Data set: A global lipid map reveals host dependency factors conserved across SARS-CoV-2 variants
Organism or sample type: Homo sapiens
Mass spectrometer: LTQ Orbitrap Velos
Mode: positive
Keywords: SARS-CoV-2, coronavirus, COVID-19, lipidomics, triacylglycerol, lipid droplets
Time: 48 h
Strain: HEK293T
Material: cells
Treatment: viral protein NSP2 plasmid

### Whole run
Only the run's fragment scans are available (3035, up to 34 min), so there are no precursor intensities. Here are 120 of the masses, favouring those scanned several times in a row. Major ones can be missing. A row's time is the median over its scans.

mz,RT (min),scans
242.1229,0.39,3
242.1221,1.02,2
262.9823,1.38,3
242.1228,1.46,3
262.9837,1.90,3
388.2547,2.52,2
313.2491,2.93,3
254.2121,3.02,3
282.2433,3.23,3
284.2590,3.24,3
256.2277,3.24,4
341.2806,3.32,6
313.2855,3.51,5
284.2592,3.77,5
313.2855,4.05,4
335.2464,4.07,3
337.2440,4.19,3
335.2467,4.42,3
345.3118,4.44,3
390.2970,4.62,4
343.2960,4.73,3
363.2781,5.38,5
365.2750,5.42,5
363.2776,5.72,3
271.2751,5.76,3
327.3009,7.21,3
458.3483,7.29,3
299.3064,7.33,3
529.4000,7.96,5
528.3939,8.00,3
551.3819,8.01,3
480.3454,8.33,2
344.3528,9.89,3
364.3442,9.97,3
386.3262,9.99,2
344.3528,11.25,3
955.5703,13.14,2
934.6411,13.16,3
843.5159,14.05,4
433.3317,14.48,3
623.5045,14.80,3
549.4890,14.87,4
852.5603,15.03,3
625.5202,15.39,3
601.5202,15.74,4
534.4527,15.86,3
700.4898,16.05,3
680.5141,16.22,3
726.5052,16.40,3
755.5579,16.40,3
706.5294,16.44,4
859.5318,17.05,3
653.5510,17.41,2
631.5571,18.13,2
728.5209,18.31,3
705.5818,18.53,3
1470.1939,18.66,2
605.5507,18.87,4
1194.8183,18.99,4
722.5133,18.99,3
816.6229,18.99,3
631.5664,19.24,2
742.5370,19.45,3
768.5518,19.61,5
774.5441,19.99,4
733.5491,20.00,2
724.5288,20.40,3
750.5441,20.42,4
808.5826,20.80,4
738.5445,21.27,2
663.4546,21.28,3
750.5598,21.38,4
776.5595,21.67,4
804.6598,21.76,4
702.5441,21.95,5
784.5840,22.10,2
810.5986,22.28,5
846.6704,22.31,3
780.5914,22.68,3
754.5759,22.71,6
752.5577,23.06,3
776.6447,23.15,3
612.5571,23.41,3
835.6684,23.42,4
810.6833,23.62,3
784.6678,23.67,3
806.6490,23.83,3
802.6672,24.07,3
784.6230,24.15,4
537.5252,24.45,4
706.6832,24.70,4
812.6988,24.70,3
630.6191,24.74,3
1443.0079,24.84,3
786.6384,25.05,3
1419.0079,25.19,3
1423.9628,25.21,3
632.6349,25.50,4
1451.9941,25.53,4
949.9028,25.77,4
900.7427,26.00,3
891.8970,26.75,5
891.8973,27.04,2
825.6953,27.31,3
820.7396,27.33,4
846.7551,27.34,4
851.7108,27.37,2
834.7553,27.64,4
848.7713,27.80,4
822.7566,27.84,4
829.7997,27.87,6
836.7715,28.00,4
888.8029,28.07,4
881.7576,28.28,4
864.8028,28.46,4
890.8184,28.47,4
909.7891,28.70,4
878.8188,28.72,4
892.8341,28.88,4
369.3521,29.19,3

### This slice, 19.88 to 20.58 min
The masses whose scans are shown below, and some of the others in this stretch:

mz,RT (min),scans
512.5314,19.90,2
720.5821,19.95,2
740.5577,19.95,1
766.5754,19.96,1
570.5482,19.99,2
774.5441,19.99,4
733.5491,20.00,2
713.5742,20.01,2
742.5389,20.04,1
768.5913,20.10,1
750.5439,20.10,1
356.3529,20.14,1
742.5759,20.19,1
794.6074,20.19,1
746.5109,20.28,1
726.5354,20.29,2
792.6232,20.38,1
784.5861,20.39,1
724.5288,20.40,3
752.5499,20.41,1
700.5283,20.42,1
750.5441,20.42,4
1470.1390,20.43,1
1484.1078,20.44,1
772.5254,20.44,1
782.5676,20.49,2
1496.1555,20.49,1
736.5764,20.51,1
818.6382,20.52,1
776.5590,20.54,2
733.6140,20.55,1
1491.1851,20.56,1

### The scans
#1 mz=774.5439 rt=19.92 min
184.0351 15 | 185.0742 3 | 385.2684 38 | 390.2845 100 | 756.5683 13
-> Tentative composition C45H77NO7P+.

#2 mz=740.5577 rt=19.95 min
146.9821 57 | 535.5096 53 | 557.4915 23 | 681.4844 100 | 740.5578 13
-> A weak lead: PC O-32:1, C40H80NO7P, [M+Na]+. (p = 0.55).
Assigned peaks: 146.9821 C2H5NaO4P+; 535.5096 C35H67O3+; 557.4915 C35H66NaO3+; 681.4844 C37H71NaO7P+ loss of C3H9N; 740.5578 precursor

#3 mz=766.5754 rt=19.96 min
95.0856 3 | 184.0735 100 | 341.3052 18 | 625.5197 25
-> Tentative composition C44H81NO7P+. A better scan would help confirm this. (p = 0.70).
Assigned peaks: 184.0735 C5H15NO4P+; 341.3052 C21H41O3+; 625.5197 C41H69O4+

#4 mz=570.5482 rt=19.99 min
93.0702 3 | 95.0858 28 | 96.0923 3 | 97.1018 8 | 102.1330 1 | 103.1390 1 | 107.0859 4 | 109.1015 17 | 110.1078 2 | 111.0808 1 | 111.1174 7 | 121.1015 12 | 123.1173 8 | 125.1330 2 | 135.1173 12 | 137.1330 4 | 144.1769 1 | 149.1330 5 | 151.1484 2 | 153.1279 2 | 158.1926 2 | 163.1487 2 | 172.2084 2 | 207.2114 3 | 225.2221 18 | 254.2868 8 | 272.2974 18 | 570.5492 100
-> Small ions: 163.1487 C12H19+, 153.1279 C10H17O+, 151.1484 C11H19+, 149.1330 C11H17+, 137.1330 C10H17+, 135.1173 C10H15+, 125.1330 C9H17+, 123.1173 C9H15+, 121.1015 C9H13+, 111.1174 C8H15+, 109.1015 C8H13+, 107.0859 C8H11+, 97.1018 C7H13+, 95.0858 C7H11+, 93.0702 C7H9+.

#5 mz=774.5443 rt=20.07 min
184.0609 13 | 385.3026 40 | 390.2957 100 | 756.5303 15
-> Tentative composition C45H77NO7P+. A better scan would help confirm this.

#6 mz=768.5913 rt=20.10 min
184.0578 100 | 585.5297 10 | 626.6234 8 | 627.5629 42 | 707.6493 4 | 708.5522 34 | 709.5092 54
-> Tentative composition C44H83NO7P+.

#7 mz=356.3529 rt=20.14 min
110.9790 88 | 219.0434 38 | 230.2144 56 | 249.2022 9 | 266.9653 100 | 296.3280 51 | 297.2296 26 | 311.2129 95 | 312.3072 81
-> The ion is C22H46NO2+. Some main peaks are unassigned, so the spectrum may be mixed.

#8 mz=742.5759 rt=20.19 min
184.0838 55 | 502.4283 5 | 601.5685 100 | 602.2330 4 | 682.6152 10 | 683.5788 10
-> Tentative composition C42H81NO7P+. (p = 0.90). Likely class: Glycerophospholipids. A better scan would help confirm this.
Assigned peaks: 601.5685 C37H78O3P+

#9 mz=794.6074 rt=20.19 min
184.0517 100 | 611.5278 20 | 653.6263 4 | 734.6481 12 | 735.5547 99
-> Tentative composition C46H85NO7P+. A better scan would help confirm this. (p = 0.70).
Assigned peaks: 611.5278 C40H69NO3+•

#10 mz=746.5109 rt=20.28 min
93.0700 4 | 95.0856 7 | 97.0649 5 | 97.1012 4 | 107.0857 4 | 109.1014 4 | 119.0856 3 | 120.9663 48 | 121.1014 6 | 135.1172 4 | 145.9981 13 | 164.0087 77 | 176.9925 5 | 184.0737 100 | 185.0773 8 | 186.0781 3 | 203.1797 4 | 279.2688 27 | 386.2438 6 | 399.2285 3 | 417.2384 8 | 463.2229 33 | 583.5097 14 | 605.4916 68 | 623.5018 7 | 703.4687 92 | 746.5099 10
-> Tentative composition C41H74NNaO7P+. (p = 0.72). Likely class: Glycerophospholipids.
Assigned peaks: 95.0856 C7H11+; 97.0649 C6H9O+; 121.1014 C9H13+; 135.1172 C10H15+; 145.9981 C2H6NNaO3P+; 164.0087 C2H8NNaO4P+; 176.9925 C3H7NaO5P+; 203.1797 C15H23+; 279.2688 C19H35O+; 386.2438 C18H38NNaO4P+; 417.2384 C19H39NaO6P+; 463.2229 C23H37NaO6P+; 583.5097 C39H67O3+; 703.4687 C39H69NaO7P+ loss of C2H5N; 746.5099 precursor

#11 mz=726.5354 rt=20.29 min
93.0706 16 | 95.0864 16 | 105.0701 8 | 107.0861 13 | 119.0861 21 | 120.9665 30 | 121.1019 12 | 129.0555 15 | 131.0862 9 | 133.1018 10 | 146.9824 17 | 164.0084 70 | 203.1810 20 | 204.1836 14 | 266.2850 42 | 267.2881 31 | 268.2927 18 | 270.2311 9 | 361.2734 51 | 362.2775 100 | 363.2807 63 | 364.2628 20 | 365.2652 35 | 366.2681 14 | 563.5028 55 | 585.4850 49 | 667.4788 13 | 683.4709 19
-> The ion is C41H75NO7P+. What was isolated is the M+2 isotope of that ion.

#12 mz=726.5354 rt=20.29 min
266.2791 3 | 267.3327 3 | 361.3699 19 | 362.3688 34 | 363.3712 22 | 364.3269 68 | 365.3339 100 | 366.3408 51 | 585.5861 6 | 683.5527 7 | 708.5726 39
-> A weak lead: PE 36:3, C41H76NO8P, [M+H-H2O]+. What was isolated is the M+2 isotope of that ion. (p = 0.58)

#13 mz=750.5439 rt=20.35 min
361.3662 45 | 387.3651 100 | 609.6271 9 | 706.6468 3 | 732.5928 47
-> Tentative composition C43H77NO7P+. A better scan would help confirm this.

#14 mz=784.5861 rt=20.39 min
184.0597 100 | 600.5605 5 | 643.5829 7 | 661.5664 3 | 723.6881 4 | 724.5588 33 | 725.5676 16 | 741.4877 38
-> Likely formula C44H82NO8P ([M+H]+, ion C44H83NO8P+). A better scan would help confirm this. (p = 0.80).
Assigned peaks: 184.0597 C8H10NO4+

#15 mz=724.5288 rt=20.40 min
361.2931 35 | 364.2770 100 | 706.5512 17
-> Tentative composition C41H75NO7P+. A better scan would help confirm this. (p = 0.71)

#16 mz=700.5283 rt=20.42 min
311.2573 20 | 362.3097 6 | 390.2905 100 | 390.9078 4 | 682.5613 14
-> Tentative composition C39H75NO7P+. (p = 0.81) Likely class: Glycerophospholipids.

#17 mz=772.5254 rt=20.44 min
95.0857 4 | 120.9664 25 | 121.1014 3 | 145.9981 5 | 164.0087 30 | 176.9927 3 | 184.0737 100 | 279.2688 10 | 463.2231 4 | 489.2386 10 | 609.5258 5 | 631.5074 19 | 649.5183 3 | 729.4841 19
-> Tentative composition C43H76NNaO7P+. (p = 0.76). Likely class: Glycerophospholipids.
Assigned peaks: 95.0857 C7H11+; 145.9981 C2H6NNaO3P+; 164.0087 C2H8NNaO4P+; 279.2688 C19H35O+; 489.2386 C25H39NaO6P+; 609.5258 C41H69O3+; 729.4841 C41H71NaO7P+ loss of C2H5N

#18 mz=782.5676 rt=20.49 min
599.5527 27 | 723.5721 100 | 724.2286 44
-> Tentative composition C42H82NNaO8P+.

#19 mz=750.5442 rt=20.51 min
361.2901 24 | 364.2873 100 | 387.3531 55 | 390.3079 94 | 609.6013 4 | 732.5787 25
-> Tentative composition C43H77NO7P+. A better scan would help confirm this.

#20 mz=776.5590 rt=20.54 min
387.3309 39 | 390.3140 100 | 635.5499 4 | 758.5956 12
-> The ion is C45H79NO7P+. (p = 0.98). Likely class: Glycerophospholipids. A better scan would help confirm this.
Assigned peaks: 390.3140 C21H45NO3P+

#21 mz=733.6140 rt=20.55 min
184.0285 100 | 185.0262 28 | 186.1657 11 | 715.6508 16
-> Tentative composition C41H84N2O6P+. What was isolated is the M+2 isotope of that ion. (p = 0.79)

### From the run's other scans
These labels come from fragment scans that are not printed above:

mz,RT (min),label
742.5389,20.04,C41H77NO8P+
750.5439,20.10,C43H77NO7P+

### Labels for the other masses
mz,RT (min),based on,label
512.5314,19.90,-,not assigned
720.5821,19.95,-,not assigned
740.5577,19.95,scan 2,"tentatively PC O-32:1, C40H80NO7P [M+Na]+"
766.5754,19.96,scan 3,tentatively C44H81NO7P+
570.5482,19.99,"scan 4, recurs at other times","not assigned (perhaps background, or a peak's tail)"
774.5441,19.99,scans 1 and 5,tentatively C45H77NO7P+
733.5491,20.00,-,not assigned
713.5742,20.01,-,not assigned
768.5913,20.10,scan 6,tentatively C44H83NO7P+
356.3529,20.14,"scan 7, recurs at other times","probably C22H46NO2+ (the spectrum may be mixed) (perhaps background, or a peak's tail)"
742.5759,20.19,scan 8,tentatively C42H81NO7P+
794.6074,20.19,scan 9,tentatively C46H85NO7P+
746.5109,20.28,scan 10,tentatively C41H74NNaO7P+
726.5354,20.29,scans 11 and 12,perhaps an isotope peak of C41H75NO7P+
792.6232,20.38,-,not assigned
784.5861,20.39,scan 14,probably C44H82NO8P [M+H]+
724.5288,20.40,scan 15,tentatively C41H75NO7P+
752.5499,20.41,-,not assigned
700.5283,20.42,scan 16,tentatively C39H75NO7P+
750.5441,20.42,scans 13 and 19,tentatively C43H77NO7P+
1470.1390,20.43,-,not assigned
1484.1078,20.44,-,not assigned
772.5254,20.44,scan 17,tentatively C43H76NNaO7P+
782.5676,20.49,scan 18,tentatively C42H82NNaO8P+
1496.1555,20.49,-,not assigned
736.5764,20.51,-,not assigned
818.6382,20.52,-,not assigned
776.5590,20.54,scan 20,probably C45H79NO7P+
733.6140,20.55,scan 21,perhaps an isotope peak of C41H84N2O6P+
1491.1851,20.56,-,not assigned